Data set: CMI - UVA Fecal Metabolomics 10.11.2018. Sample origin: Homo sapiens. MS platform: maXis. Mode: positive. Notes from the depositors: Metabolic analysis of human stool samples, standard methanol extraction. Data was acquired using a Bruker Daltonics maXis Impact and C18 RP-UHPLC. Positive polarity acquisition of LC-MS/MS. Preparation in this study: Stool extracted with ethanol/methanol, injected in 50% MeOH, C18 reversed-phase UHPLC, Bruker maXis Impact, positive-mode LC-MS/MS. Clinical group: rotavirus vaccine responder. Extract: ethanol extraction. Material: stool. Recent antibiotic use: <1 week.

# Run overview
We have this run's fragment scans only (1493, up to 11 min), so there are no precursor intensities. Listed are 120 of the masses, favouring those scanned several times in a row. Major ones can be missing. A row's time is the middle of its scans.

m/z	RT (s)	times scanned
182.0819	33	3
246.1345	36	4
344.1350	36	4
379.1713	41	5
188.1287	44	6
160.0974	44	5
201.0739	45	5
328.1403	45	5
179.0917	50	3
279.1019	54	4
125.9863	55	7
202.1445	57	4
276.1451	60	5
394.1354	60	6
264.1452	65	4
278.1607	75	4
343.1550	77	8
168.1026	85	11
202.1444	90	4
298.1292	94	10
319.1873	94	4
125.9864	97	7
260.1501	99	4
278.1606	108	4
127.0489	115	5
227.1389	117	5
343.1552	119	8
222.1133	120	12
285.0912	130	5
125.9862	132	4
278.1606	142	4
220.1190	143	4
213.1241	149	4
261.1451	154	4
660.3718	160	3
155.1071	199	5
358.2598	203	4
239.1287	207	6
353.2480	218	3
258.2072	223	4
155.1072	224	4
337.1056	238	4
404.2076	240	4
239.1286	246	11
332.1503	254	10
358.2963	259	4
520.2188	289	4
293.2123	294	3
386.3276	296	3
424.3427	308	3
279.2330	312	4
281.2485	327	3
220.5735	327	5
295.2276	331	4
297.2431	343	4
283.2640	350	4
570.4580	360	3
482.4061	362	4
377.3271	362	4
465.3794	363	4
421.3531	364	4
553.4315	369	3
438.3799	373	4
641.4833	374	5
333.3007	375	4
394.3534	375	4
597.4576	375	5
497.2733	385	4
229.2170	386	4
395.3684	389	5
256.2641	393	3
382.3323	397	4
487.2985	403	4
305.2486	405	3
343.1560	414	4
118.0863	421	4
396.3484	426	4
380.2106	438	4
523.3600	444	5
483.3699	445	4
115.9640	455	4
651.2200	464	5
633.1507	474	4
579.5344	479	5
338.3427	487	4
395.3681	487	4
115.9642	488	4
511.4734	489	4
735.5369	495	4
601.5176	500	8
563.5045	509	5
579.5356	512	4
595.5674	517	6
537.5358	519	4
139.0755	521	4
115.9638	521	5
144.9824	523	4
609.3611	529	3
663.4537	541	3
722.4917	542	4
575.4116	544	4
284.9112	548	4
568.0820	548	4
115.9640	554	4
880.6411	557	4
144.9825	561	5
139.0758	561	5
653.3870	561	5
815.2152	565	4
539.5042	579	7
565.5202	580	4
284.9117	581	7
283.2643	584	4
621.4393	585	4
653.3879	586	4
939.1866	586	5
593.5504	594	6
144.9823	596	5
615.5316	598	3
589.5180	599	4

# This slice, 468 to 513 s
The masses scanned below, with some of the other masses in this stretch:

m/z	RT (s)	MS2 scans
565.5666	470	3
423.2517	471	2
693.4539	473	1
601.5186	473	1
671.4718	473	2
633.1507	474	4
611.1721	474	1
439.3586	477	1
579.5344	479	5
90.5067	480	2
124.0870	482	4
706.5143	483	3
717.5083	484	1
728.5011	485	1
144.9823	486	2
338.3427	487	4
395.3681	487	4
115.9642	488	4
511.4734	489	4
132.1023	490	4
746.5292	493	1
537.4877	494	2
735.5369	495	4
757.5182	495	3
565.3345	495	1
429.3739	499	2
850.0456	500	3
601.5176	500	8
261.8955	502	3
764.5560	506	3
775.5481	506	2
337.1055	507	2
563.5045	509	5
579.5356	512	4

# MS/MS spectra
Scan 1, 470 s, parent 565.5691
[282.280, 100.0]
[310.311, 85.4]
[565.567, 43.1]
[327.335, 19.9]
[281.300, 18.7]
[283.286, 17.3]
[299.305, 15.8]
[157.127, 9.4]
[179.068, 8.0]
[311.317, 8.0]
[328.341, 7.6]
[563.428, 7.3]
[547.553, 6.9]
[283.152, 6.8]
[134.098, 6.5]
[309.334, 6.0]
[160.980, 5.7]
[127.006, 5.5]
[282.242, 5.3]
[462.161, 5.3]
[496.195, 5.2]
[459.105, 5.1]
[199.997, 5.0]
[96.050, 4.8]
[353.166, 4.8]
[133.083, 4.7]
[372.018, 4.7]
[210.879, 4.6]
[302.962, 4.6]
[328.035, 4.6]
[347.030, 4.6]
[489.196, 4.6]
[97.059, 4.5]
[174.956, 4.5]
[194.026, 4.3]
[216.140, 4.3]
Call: [M+H]+ of C36H72N2O2; a weak lead is N-[2-(hexadecanoylamino)ethyl]octadecanamide, CCCCCCCCCCCCCCCCCC(=O)NCCNC(=O)CCCCCCCCCCCCCCC or something close to it. (p = 0.68).
Assigned peaks:
- 282.242 = C17H32NO2+
- 282.280 = C18H36NO+
- 299.305 = C18H39N2O+
- 310.311 = C20H40NO+
- 327.335 = C20H43N2O+
- 547.553 = C36H71N2O+
- 565.567 = C36H73N2O2+ precursor

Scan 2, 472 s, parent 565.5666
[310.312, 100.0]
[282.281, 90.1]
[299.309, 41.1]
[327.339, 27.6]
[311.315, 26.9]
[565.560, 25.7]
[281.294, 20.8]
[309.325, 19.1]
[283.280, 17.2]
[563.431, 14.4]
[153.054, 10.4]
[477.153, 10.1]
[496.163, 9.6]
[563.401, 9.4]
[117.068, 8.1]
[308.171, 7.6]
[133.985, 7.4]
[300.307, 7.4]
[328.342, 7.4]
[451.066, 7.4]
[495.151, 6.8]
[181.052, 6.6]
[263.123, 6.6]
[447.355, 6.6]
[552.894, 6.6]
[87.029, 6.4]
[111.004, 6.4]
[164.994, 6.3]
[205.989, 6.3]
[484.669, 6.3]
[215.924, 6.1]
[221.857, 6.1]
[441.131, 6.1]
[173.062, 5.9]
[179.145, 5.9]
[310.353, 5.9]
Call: [M+H]+ of C36H72N2O2; probably N-[2-(hexadecanoylamino)ethyl]octadecanamide, CCCCCCCCCCCCCCCCCC(=O)NCCNC(=O)CCCCCCCCCCCCCCC or a near isomer. This scan alone may not settle the call. (p = 0.73).
Assigned peaks:
- 281.294 = C18H37N2+
- 282.281 = C18H36NO+
- 309.325 = C20H41N2+
- 310.312 = C20H40NO+
- 327.339 = C20H43N2O+
- 565.560 = C36H73N2O2+ precursor

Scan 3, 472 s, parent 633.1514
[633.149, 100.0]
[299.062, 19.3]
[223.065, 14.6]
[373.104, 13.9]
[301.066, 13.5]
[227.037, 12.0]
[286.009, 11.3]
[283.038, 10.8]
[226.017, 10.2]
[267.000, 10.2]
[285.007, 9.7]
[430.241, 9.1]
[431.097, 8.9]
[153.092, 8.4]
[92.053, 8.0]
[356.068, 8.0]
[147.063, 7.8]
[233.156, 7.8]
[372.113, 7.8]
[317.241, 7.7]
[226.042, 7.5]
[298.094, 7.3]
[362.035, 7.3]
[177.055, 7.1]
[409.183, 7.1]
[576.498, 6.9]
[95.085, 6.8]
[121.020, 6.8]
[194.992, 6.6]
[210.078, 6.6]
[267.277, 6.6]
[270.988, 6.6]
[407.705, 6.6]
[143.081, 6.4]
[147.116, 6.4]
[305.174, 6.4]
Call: Best ion formula, uncertain: C33H31Cl2N4O3S+. This scan alone may not settle the call. (p = 0.73).
Assigned peaks:
- 92.053 = C3H10NS+
- 95.085 = C7H11+
- 143.081 = C6H11N2O2+
- 147.116 = C11H15+
- 194.992 = C9H6ClNS+•
- 298.094 = C13H17ClN3O3+
- 430.241 = C31H30N2+•
- 633.149 = C33H31Cl2N4O3S+ precursor

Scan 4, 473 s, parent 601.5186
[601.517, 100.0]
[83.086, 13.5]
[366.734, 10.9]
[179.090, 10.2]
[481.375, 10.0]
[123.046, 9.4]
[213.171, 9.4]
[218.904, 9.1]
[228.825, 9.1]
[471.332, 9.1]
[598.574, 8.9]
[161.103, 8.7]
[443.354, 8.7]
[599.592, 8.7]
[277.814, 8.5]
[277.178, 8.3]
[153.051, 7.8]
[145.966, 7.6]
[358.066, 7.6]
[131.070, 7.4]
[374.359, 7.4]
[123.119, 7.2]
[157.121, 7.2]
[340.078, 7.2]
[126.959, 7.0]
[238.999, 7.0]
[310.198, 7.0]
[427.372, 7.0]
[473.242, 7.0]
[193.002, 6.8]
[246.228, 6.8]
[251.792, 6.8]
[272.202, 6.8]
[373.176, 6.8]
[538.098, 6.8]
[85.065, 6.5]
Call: Best ion formula, uncertain: C37H70NaO4+. This ion alone may not settle the call.

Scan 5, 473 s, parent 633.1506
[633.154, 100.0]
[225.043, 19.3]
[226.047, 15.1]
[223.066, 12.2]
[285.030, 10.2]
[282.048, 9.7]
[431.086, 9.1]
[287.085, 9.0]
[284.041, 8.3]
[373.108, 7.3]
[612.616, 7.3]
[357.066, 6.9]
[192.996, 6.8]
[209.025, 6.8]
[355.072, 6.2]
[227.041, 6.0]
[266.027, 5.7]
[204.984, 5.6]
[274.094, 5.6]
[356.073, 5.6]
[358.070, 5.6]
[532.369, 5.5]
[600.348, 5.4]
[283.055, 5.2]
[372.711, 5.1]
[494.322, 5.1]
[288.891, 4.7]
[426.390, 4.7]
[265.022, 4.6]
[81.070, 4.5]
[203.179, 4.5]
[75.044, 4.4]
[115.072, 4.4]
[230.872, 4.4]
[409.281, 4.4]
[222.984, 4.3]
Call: Best ion formula, uncertain: C33H31Cl2N4O3S+. This scan alone may not settle the call. (p = 0.73).
Assigned peaks:
- 75.044 = C3H7O2+
- 81.070 = C6H9+
- 203.179 = C15H23+
- 226.047 = C11H6N4O2+•
- 274.094 = C11H17ClN3O3+
- 355.072 = C15H17Cl2N4O2+
- 633.154 = C33H31Cl2N4O3S+ precursor

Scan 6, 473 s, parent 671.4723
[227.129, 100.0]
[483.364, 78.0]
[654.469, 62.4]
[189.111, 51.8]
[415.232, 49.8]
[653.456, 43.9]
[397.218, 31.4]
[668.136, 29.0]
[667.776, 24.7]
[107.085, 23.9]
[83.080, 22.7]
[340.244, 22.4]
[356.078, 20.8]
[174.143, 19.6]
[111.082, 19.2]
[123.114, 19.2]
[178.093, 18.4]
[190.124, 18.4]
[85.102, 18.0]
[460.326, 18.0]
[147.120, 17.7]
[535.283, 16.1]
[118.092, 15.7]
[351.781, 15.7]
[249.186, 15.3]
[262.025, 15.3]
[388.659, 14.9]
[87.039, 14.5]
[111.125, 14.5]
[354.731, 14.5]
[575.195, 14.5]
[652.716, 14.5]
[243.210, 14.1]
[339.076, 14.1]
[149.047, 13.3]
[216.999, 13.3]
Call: Composition C37H67O10+; not identified further. This scan alone may not settle the call.

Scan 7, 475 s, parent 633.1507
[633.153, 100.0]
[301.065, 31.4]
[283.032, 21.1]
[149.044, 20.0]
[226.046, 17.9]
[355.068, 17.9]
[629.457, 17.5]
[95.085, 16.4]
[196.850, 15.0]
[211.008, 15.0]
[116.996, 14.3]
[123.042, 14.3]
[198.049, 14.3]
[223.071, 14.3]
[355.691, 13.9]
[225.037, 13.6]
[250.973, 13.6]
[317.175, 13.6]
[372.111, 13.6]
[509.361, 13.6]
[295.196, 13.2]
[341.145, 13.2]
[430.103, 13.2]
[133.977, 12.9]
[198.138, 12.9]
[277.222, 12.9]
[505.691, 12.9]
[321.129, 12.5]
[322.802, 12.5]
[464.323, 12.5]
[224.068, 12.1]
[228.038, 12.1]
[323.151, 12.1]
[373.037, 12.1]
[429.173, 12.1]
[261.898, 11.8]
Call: Best ion formula, uncertain: C33H31Cl2N4O3S+. This scan alone may not settle the call. (p = 0.73).
Assigned peaks:
- 95.085 = C7H11+
- 225.037 = C14H9OS+
- 226.046 = C11H13ClNS+
- 228.038 = C8H16Cl2NS+
- 633.153 = C33H31Cl2N4O3S+ precursor

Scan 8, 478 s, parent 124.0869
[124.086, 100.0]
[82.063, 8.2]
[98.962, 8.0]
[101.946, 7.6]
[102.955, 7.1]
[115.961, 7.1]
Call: Ion C6H10N3+, likely [M+H]+ of C6H9N3; structure open.

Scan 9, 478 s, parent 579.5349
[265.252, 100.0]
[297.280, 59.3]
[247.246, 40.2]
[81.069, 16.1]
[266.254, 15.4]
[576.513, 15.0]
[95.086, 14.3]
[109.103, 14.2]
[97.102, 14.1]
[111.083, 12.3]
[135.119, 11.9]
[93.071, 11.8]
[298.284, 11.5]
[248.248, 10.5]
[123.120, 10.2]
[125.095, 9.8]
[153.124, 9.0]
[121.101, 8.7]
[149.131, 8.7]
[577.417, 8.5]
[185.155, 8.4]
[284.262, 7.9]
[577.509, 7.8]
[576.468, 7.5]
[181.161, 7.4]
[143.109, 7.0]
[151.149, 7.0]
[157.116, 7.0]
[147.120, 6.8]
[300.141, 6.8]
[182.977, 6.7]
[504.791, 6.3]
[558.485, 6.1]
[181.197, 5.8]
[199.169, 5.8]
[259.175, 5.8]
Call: Best ion formula, uncertain: C37H71O4+. (p = 0.61).
Assigned peaks:
- 81.069 = C6H9+
- 93.071 = C7H9+
- 95.086 = C7H11+
- 97.102 = C7H13+
- 121.101 = C9H13+
- 125.095 = C8H13O+
- 149.131 = C11H17+
- 151.149 = C11H19+
- 185.155 = C11H21O2+
- 199.169 = C12H23O2+
- 265.252 = C18H33O+
- 297.280 = C19H37O2+

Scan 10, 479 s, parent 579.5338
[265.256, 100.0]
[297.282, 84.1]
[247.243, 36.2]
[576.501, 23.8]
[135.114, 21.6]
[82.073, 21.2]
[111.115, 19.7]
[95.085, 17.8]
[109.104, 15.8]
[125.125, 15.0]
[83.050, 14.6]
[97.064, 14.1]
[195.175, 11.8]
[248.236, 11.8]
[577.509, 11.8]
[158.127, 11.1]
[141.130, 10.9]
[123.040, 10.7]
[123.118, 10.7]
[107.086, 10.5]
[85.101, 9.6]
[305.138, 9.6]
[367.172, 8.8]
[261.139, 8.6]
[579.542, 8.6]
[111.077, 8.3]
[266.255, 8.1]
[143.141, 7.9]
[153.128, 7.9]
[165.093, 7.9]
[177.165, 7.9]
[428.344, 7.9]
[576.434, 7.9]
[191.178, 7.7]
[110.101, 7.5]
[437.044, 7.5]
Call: Best ion formula, uncertain: C37H71O4+. This scan alone may not settle the call. Much of the strong signal is not assigned to this ion.

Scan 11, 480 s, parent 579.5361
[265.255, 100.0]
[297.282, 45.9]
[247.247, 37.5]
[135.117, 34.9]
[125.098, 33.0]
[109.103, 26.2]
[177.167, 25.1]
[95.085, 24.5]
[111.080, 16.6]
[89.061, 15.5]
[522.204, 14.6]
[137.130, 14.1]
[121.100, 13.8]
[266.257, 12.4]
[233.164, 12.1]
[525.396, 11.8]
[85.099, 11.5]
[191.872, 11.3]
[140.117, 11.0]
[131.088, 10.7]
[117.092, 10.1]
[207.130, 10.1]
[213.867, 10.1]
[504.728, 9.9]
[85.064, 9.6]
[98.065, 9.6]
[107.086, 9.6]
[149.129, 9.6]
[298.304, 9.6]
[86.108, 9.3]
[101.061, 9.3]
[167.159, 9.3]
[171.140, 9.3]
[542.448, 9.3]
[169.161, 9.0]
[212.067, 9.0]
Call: Best ion formula, uncertain: C37H71O4+. Much of the strong signal is not assigned to this ion.

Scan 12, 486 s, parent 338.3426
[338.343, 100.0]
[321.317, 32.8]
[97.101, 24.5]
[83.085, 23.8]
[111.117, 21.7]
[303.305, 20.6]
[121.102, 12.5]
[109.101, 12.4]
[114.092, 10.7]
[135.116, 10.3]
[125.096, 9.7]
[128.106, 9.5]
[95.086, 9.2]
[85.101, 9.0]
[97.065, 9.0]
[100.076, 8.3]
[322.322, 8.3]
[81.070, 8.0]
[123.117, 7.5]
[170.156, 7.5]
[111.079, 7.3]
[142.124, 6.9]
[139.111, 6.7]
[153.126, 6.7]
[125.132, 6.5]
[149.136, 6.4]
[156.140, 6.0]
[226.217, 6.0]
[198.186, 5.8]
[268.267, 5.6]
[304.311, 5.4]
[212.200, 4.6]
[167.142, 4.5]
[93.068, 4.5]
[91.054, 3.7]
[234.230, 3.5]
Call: Ion C22H44NO+, likely [M+H]+ of C22H43NO; structure open. (p = 0.96). Class: Fatty Acyls.
Assigned peaks:
- 81.070 = C6H9+
- 83.085 = C6H11+
- 85.101 = C6H13+
- 91.054 = C7H7+
- 95.086 = C7H11+
- 97.065 = C6H9O+
- 97.101 = C7H13+
- 100.076 = C5H10NO+
- 109.101 = C8H13+
- 111.117 = C8H15+
- 114.092 = C6H12NO+
- 121.102 = C9H13+
- 123.117 = C9H15+
- 125.096 = C8H13O+
- 125.132 = C9H17+
- 135.116 = C10H15+
- 139.111 = C9H15O+
- 142.124 = C8H16NO+
- 153.126 = C10H17O+
- 167.142 = C11H19O+
- 198.186 = C12H24NO+
- 212.200 = C13H26NO+
- 226.217 = C14H28NO+
- 303.305 = C22H39+
- 321.317 = C22H41O+
- 338.343 = C22H44NO+ precursor

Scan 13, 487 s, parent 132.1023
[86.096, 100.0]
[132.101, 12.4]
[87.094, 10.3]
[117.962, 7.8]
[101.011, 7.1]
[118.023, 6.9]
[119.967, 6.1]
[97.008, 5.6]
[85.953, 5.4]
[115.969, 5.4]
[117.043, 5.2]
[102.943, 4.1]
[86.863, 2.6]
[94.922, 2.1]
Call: Ion C6H14NO2+, likely [M+H]+ of C6H13NO2; structure open. (p = 0.92).
Possible structures for C6H13NO2 [M+H]+ (probability):
- Leucine, CC(C)CC(N)C(=O)O (0.34)
- Isoleucine, CCC(C)C(N)C(=O)O (0.04)
- something else (0.62)
Assigned peaks:
- 86.096 = C5H12N+
- 132.101 = C6H14NO2+ precursor

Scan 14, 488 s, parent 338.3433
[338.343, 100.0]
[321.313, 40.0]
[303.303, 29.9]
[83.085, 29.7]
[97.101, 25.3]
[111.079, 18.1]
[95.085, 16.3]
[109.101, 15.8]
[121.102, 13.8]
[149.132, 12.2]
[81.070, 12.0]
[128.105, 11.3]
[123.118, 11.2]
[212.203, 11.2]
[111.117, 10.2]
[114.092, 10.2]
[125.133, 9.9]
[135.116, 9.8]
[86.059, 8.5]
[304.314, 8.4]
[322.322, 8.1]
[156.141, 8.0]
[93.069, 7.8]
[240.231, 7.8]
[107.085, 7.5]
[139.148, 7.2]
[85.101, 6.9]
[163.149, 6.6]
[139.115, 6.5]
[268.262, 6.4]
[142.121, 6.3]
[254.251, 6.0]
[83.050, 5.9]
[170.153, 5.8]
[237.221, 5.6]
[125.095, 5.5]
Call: Ion C22H44NO+, likely [M+H]+ of C22H43NO; structure open. (p = 0.97).
Assigned peaks:
- 81.070 = C6H9+
- 83.050 = C5H7O+
- 83.085 = C6H11+
- 85.101 = C6H13+
- 86.059 = C4H8NO+
- 93.069 = C7H9+
- 95.085 = C7H11+
- 97.101 = C7H13+
- 107.085 = C8H11+
- 109.101 = C8H13+
- 111.117 = C8H15+
- 114.092 = C6H12NO+
- 121.102 = C9H13+
- 123.118 = C9H15+
- 125.095 = C8H13O+
- 125.133 = C9H17+
- 135.116 = C10H15+
- 139.148 = C10H19+
- 149.132 = C11H17+
- 163.149 = C12H19+
- 170.153 = C10H20NO+
- 237.221 = C16H29O+
- 240.231 = C15H30NO+
- 268.262 = C17H34NO+
- 303.303 = C22H39+
- 321.313 = C22H41O+
- 338.343 = C22H44NO+ precursor

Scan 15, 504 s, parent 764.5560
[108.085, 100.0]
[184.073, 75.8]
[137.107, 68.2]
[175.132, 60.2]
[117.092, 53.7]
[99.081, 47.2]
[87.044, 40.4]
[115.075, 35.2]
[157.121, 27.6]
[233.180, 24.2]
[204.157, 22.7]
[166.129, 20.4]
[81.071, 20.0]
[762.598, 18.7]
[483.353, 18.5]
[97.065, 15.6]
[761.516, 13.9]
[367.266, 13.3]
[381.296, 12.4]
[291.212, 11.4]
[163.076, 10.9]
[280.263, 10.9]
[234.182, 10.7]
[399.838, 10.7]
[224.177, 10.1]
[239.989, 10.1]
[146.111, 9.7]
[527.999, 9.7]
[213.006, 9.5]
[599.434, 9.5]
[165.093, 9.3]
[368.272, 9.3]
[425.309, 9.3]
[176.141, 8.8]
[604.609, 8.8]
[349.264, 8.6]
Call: ether phosphatidylcholine; PC O-36:6; C44H78NO7P; [M+H]+.
Assigned peaks:
- 81.071 = C6H9+
- 87.044 = C4H7O2+
- 97.065 = C6H9O+
- 99.081 = C6H11O+
- 115.075 = C6H11O2+
- 117.092 = C6H13O2+
- 157.121 = C9H17O2+
- 163.076 = C10H11O2+
- 175.132 = C9H19O3+
- 184.073 = C5H15NO4P+
- 280.263 = C18H34NO+
- 291.212 = C22H27+
- 367.266 = C25H35O2+

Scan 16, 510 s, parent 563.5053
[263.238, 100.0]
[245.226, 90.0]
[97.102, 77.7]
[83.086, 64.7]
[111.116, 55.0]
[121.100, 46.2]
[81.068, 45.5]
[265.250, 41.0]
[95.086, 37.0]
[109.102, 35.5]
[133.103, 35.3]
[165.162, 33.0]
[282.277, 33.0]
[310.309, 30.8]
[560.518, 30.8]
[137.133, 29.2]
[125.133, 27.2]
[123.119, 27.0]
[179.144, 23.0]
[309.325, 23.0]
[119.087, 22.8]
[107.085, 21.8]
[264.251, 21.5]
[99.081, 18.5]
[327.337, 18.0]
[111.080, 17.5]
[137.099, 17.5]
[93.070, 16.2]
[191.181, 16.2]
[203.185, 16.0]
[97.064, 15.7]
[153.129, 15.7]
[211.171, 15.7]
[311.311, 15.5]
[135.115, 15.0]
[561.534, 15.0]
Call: Composition C36H67O4+; not identified further. (p = 1.00). Class: Fatty Acyls.
Assigned peaks:
- 83.086 = C6H11+
- 93.070 = C7H9+
- 95.086 = C7H11+
- 97.064 = C6H9O+
- 97.102 = C7H13+
- 99.081 = C6H11O+
- 107.085 = C8H11+
- 109.102 = C8H13+
- 111.080 = C7H11O+
- 111.116 = C8H15+
- 119.087 = C9H11+
- 121.100 = C9H13+
- 125.133 = C9H17+
- 137.133 = C10H17+
- 179.144 = C12H19O+
- 191.181 = C14H23+
- 211.171 = C13H23O2+
- 245.226 = C18H29+
- 263.238 = C18H31O+

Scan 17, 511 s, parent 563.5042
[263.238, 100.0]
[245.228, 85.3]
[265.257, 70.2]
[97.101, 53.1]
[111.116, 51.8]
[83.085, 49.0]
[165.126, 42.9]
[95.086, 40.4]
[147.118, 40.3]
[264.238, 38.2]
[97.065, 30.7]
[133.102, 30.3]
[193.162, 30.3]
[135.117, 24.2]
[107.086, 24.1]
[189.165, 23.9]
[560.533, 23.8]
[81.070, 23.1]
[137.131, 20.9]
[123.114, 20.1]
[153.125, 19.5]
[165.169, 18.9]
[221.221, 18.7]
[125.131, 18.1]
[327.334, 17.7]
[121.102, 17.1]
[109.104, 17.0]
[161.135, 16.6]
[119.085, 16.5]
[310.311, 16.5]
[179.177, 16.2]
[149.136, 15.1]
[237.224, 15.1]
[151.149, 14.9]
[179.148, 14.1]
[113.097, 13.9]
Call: Composition C36H67O4+; not identified further. (p = 0.91).
Assigned peaks:
- 81.070 = C6H9+
- 83.085 = C6H11+
- 95.086 = C7H11+
- 97.065 = C6H9O+
- 97.101 = C7H13+
- 107.086 = C8H11+
- 111.116 = C8H15+
- 113.097 = C7H13O+
- 119.085 = C9H11+
- 121.102 = C9H13+
- 133.102 = C10H13+
- 135.117 = C10H15+
- 147.118 = C11H15+
- 151.149 = C11H19+
- 189.165 = C14H21+
- 245.228 = C18H29+
- 263.238 = C18H31O+

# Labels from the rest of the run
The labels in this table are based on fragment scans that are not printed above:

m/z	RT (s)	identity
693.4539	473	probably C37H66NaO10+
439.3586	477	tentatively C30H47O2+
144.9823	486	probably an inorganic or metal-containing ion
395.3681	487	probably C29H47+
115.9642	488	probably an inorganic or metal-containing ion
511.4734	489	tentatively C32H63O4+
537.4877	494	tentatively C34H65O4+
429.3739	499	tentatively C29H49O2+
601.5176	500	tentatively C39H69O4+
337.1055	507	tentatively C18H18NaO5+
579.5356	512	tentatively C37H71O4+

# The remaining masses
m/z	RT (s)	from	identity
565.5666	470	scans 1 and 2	likely N-[2-(hexadecanoylamino)ethyl]octadecanamide or an isomer, C36H72N2O2 [M+H]+, usually a lab contaminant
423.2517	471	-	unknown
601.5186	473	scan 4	tentatively C37H70NaO4+
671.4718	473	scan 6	probably C37H67O10+
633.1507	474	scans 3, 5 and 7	tentatively C33H31Cl2N4O3S+
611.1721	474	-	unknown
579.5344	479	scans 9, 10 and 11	tentatively C37H71O4+
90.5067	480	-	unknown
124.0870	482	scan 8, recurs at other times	probably C6H9N3 [M+H]+ (perhaps background, or a peak's tail)
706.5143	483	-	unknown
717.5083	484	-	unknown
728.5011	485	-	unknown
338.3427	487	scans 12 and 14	probably C22H43NO [M+H]+
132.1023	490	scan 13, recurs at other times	probably C6H13NO2 [M+H]+ (perhaps background, or a peak's tail)
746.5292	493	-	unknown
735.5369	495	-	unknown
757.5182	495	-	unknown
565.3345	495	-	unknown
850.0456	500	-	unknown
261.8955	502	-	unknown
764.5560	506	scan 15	PC O-36:6, C44H78NO7P [M+H]+
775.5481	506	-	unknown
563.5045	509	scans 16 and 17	C36H67O4+